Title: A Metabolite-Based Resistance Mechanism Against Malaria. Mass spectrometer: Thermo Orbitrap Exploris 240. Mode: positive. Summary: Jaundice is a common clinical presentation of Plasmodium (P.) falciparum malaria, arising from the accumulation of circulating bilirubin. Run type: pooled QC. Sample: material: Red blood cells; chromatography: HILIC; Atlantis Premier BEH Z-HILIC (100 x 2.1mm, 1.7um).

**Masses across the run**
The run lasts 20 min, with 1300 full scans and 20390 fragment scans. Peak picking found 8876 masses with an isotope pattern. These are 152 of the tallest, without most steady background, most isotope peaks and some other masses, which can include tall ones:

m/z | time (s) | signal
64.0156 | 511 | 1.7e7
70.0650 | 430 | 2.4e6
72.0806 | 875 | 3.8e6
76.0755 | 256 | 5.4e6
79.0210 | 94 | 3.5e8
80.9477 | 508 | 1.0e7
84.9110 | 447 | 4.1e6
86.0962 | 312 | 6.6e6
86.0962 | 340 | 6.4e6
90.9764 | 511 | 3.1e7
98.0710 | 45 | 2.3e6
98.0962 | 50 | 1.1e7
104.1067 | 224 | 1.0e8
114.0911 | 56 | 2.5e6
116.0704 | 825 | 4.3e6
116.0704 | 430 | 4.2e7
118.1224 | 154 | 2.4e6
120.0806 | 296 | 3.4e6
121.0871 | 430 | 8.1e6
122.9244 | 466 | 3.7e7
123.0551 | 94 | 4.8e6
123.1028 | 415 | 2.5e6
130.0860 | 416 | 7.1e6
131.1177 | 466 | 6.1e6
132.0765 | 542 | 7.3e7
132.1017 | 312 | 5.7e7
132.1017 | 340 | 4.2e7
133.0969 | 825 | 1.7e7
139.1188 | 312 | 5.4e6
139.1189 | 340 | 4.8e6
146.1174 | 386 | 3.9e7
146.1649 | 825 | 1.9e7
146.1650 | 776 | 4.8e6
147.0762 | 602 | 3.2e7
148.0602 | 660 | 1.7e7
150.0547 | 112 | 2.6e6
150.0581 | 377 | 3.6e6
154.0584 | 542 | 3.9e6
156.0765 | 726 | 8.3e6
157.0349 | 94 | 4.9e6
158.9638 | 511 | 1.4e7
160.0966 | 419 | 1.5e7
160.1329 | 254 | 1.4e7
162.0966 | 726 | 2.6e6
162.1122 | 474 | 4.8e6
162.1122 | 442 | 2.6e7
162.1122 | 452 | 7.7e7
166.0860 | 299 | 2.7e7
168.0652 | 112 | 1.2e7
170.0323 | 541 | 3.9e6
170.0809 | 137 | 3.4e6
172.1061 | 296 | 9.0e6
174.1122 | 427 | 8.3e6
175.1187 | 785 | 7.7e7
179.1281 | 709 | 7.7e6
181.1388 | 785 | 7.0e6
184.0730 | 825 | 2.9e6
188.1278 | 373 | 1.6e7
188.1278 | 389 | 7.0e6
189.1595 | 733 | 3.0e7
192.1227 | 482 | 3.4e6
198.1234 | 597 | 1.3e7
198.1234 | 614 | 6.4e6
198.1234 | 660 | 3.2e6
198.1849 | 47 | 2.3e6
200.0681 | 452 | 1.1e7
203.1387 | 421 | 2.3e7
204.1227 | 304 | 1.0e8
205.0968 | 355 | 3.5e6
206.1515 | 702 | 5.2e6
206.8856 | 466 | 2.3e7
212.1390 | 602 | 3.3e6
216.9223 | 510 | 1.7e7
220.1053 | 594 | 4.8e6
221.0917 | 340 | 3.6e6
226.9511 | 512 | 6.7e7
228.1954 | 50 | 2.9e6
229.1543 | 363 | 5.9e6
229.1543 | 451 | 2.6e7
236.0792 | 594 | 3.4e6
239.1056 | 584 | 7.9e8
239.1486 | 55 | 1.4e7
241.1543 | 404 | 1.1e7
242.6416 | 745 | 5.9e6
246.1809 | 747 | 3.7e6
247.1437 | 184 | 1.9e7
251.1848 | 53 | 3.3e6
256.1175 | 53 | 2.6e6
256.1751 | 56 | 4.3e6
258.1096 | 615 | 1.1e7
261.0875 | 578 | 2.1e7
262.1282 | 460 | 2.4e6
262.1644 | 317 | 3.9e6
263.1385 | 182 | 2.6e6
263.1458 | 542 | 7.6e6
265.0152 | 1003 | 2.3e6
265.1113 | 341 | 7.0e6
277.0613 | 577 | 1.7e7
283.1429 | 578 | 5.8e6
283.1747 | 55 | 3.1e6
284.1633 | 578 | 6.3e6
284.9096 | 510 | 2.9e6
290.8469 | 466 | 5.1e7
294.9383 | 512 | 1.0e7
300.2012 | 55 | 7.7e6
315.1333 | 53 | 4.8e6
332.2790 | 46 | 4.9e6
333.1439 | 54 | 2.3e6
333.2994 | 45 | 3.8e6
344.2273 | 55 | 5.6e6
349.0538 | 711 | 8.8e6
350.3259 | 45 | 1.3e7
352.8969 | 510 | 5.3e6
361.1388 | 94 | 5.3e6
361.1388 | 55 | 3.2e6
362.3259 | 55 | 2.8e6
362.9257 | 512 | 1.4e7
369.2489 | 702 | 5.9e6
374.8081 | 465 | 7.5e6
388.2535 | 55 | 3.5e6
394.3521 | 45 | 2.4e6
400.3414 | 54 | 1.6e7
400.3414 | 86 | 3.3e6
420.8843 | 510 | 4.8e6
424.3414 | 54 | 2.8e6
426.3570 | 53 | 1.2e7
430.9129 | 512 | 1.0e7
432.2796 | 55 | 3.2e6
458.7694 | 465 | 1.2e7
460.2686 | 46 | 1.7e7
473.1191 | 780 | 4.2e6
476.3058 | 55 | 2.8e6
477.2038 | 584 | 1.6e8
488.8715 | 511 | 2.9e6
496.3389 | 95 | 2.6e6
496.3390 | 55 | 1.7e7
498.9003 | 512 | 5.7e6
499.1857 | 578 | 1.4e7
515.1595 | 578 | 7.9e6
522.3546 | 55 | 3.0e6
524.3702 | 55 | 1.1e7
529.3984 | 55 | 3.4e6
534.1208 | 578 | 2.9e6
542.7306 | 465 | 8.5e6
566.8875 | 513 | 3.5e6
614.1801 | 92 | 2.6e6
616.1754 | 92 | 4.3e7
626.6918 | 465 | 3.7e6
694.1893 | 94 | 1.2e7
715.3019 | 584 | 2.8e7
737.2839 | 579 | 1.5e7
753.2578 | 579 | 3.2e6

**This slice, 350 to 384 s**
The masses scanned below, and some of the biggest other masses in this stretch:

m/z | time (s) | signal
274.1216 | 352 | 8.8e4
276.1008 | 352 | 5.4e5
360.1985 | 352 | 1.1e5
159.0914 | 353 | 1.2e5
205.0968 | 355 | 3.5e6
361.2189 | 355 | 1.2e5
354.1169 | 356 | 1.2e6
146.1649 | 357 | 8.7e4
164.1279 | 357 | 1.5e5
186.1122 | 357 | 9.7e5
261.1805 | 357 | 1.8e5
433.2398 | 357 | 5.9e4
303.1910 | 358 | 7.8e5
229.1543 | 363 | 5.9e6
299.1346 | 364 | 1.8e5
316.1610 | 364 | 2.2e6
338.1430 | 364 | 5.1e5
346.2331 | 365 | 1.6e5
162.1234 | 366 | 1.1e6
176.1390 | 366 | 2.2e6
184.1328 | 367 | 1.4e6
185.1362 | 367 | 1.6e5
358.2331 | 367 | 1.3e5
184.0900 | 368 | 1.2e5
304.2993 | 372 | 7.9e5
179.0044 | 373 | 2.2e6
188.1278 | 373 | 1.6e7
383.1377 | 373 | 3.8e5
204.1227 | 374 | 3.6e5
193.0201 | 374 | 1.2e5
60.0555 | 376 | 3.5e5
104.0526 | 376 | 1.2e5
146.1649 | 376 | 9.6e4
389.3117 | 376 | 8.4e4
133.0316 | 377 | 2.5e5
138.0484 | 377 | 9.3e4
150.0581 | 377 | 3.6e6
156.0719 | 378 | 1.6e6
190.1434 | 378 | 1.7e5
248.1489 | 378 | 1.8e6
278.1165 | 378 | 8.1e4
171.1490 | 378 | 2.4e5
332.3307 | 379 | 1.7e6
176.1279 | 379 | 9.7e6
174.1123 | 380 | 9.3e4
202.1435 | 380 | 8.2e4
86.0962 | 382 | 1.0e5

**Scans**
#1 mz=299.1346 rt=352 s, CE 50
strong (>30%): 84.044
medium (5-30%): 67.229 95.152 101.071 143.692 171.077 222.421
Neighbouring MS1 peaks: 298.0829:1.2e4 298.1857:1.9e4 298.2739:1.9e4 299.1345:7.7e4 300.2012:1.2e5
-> C12H19N4O5+; most likely C12H18N4O5 as [M+H]+. No structure assigned. Class: Carboxylic acids and derivatives.
Annotated peaks: 84.044: C4H6NO+; 101.071: C4H9N2O+; 171.077: C7H11N2O3+
Structure candidates for C12H18N4O5 [M+H]+, most likely first: 0.16 CC(=O)NC(CCC(N)=O)C(=O)NC1CCC(=O)NC1=O (in silico); 0.03 CC(=O)NC(CCC(N)=O)C(=O)NC(=O)C1CCC(=O)N1 (in silico); 0.81 something else

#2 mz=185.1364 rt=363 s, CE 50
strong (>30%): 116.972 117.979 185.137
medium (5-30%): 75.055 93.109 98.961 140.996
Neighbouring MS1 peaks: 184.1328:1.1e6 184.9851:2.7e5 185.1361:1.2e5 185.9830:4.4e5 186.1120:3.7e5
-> Tentative composition C10H18NO2+. What was isolated is the M+1 isotope of that ion. The spectrum may be mixed.

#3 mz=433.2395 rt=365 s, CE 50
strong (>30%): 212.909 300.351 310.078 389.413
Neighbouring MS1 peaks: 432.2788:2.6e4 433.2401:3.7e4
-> Tentative composition C28H34ClN2+. Much of the strong signal is not assigned to this ion.

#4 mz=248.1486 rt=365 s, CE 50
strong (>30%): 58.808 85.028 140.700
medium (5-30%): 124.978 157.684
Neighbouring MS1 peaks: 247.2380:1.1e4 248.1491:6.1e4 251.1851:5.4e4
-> The ion is C11H22NO5+. This scan alone may not settle the call. Much of the strong signal is not assigned to this ion.

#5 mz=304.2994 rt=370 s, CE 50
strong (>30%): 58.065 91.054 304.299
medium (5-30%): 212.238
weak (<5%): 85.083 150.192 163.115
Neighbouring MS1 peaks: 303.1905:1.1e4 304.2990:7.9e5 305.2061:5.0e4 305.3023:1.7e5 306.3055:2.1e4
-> [M]+ of C21H38N: Benzododecinium, CCCCCCCCCCCC[N+](C)(C)Cc1ccccc1, or an isomer much like it. Class: Benzene and substituted derivatives.
Annotated peaks: 58.065: C3H8N+; 91.054: C7H7+; 212.238: C14H30N+; 304.299: C21H38N+ precursor

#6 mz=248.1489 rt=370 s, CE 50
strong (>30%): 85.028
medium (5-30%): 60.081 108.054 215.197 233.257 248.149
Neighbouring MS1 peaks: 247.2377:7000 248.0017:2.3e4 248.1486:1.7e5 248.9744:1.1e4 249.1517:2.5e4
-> Lipid: CAR 4:0;O (C11H21NO5, [M+H]+). Only the carbons, unsaturation and extra oxygens of the chain are known.
Annotated peaks: 60.081: C3H10N+; 85.028: C4H5O2+; 248.149: C11H22NO5+ precursor

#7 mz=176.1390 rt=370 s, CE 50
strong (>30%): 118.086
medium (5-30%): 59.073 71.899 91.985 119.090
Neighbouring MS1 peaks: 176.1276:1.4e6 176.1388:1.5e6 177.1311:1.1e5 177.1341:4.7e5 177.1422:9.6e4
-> The ion is C7H18N3O2+.
Annotated peaks: 118.086: C5H12NO2+

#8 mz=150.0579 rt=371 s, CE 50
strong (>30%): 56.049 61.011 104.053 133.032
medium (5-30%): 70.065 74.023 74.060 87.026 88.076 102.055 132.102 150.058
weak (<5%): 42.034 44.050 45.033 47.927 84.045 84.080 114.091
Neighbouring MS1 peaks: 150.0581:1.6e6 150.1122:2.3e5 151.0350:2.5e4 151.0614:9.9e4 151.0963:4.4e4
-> Methionine, C5H11NO2S, [M+H]+, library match (level 2). SMILES CSCCC(N)C(=O)O No standard was run, so an isomer is possible. (Organic acids and derivatives > Carboxylic acids and derivatives).
Annotated peaks: 56.049: C3H6N+; 61.011: C2H5S+; 74.023: C2H4NO2+; 74.060: C3H8NO+; 84.045: C4H6NO+; 87.026: C4H7S+; 102.055: C4H8NO2+; 104.053: C4H10NS+; 133.032: C5H9O2S+; 150.058: C5H12NO2S+ precursor

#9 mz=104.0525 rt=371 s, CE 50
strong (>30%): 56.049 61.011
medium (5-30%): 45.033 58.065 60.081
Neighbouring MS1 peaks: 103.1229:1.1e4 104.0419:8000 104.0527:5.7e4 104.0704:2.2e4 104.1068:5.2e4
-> Appears at about the same time as scan 8, which has this ion among its fragments, so it may be a piece broken off in the ion source. Going by this scan only: The ion is C4H10NS+. Possibly formed in the source.
Annotated peaks: 56.049: C3H6N+; 58.065: C3H8N+; 60.081: C3H10N+; 61.011: C2H5S+

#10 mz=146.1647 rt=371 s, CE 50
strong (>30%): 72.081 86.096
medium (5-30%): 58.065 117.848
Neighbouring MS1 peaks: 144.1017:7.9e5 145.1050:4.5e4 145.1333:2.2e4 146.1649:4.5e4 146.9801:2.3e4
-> C7H20N3+; most likely C7H19N3 as [M+H]+. No structure assigned. Class: Organonitrogen compounds.
Annotated peaks: 58.065: C3H8N+; 72.081: C4H10N+; 86.096: C5H12N+

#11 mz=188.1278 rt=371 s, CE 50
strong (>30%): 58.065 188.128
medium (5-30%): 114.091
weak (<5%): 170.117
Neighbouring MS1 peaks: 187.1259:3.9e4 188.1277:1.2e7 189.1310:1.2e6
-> The ion is C9H18NO3+.
Annotated peaks: 58.065: C3H8N+; 114.091: C6H12NO+; 170.117: C9H16NO2+; 188.128: C9H18NO3+ precursor

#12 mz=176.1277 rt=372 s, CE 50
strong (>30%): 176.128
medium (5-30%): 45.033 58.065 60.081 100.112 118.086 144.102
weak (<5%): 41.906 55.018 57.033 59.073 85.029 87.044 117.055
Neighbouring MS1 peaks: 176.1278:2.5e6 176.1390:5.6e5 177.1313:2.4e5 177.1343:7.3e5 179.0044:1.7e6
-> The ion is C8H18NO3+.
Annotated peaks: 45.033: C2H5O+; 55.018: C3H3O+; 57.033: C3H5O+; 58.065: C3H8N+; 60.081: C3H10N+; 85.029: C4H5O2+; 87.044: C4H7O2+; 100.112: C6H14N+; 117.055: C5H9O3+; 118.086: C5H12NO2+; 144.102: C7H14NO2+; 176.128: C8H18NO3+ precursor

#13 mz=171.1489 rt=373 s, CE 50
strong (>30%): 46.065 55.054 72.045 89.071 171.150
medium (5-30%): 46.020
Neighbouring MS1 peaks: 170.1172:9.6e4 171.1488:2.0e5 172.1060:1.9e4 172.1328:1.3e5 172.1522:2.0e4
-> C9H19N2O+; most likely C9H18N2O as [M+H]+. No structure assigned. Class: Organic carbonic acids and derivatives.
Annotated peaks: 46.065: C2H8N+; 55.054: C4H7+; 72.045: C3H6NO+; 89.071: C3H9N2O+; 171.150: C9H19N2O+ precursor
Structure candidates for C9H18N2O [M+H]+, most likely first: 0.31 3-Cyclohexyl-1,1-dimethylurea, CN(C)C(=O)NC1CCCCC1; 0.69 something else

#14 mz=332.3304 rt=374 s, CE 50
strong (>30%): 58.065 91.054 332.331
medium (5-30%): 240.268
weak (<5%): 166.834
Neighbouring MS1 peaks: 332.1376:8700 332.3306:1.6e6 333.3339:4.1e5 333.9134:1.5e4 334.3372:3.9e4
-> [M]+ of C23H42N: Benzyl-dimethyl-tetradecylammonium, CCCCCCCCCCCCCC[N+](C)(C)Cc1ccccc1, or an isomer much like it. Class: Benzene and substituted derivatives.
Annotated peaks: 58.065: C3H8N+; 91.054: C7H7+; 240.268: C16H34N+; 332.331: C23H42N+ precursor

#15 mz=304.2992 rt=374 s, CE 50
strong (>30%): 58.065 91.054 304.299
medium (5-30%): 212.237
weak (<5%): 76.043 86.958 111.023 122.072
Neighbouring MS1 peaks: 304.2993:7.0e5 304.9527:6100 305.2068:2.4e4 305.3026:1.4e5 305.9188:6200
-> The ion is C21H38N+. Class: Benzene and substituted derivatives.
Annotated peaks: 58.065: C3H8N+; 91.054: C7H7+; 212.237: C14H30N+; 304.299: C21H38N+ precursor

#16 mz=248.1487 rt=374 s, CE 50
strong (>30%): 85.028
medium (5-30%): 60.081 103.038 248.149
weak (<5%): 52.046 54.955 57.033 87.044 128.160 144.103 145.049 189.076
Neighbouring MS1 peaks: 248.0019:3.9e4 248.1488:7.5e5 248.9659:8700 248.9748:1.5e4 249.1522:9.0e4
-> [M+H]+ of CAR 4:0;O, C11H21NO5; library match, given at the level the spectrum supports. Only the carbons, unsaturation and extra oxygens of the chain are known. Class: acylcarnitine.
Annotated peaks: 60.081: C3H10N+; 85.028: C4H5O2+; 103.038: C4H7O3+; 144.103: C7H14NO2+; 189.076: C8H13O5+; 248.149: C11H22NO5+ precursor

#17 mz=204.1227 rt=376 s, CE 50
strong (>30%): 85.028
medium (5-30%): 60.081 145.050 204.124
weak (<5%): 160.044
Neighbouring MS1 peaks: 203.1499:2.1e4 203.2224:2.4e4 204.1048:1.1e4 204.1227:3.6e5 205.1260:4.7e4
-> The ion is C9H18NO4+. Class: Carboxylic acids and derivatives.
Annotated peaks: 60.081: C3H10N+; 85.028: C4H5O2+; 145.050: C6H9O4+; 204.124: C9H18NO4+ precursor

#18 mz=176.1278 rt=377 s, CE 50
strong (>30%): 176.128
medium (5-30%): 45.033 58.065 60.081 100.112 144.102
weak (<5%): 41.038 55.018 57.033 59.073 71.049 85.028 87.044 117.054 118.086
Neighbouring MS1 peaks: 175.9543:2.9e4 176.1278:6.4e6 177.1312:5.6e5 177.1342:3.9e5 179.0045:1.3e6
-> The ion is C8H18NO3+.
Annotated peaks: 45.033: C2H5O+; 55.018: C3H3O+; 58.065: C3H8N+; 60.081: C3H10N+; 85.028: C4H5O2+; 87.044: C4H7O2+; 100.112: C6H14N+; 117.054: C5H9O3+; 118.086: C5H12NO2+; 144.102: C7H14NO2+; 176.128: C8H18NO3+ precursor

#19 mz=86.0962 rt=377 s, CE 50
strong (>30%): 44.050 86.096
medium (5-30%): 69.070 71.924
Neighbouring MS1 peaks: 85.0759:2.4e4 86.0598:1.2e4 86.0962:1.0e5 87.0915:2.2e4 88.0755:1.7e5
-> The ion is C5H12N+. Possibly formed in the source.
Annotated peaks: 44.050: C2H6N+; 69.070: C5H9+; 86.096: C5H12N+ precursor

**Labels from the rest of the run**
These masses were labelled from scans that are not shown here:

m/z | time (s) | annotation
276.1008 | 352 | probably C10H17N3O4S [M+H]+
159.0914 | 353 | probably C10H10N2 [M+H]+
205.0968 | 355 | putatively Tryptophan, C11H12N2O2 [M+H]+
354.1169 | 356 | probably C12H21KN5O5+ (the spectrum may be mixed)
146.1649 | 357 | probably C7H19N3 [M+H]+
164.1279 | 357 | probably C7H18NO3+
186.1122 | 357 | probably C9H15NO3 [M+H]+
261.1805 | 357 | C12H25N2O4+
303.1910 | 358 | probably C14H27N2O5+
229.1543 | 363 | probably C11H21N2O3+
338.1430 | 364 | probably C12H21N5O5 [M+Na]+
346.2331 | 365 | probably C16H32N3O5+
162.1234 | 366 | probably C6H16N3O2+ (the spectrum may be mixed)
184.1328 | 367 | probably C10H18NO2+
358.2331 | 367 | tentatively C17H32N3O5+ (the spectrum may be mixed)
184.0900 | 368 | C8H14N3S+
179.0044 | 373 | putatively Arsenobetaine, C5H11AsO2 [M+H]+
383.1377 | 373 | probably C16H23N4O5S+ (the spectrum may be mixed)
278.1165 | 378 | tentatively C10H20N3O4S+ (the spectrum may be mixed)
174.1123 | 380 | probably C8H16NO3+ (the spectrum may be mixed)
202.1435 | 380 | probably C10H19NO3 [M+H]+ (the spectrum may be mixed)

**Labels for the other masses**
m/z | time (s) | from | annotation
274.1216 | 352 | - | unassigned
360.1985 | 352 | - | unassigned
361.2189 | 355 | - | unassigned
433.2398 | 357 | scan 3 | tentatively C28H34ClN2+ (the spectrum may be mixed)
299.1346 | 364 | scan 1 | probably C12H18N4O5 [M+H]+
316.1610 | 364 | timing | probably [M+NH4]+ of the molecule that gives 299.1346 (C12H18N4O5)
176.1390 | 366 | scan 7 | C7H18N3O2+
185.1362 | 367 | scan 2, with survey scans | probably an isotope peak of 184.1328
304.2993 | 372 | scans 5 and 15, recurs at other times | Benzododecinium or an isomer, C21H38N [M]+, usually a lab contaminant (perhaps background, or a peak's tail)
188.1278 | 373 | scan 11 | C9H18NO3+
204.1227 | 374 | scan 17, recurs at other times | C9H18NO4+ (perhaps background, or a peak's tail)
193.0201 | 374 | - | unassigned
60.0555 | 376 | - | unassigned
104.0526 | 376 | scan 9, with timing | C4H10NS+, probably an in-source fragment of the molecule that gives 150.0581 (putatively Methionine)
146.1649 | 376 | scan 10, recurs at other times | probably C7H19N3 [M+H]+ (perhaps background, or a peak's tail)
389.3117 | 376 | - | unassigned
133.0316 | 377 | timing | probably [M+H-NH3]+ of the molecule that gives 150.0581 (putatively Methionine)
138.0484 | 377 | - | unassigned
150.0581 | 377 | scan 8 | putatively Methionine, C5H11NO2S [M+H]+
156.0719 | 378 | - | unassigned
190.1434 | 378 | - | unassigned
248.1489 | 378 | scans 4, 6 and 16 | CAR 4:0;O, C11H21NO5 [M+H]+
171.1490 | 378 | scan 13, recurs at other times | probably C9H18N2O [M+H]+ (perhaps background, or a peak's tail)
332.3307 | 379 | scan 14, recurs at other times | Benzyl-dimethyl-tetradecylammonium or an isomer, C23H42N [M]+, usually a lab contaminant (perhaps background, or a peak's tail)
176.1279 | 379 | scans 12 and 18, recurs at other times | C8H18NO3+ (perhaps background, or a peak's tail)
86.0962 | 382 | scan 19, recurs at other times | C5H12N+ (perhaps background, or a peak's tail)

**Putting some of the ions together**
- At 364 s, 2 masses probably come from one molecule, C12H18N4O5: 299.1346 [M+H]+ and 316.1610 [M+NH4]+.
- At 377 s, 3 masses probably come from one molecule, putatively Methionine (C5H11NO2S): 150.0581 [M+H]+, 133.0316 [M+H-NH3]+ and 104.0526 fragment.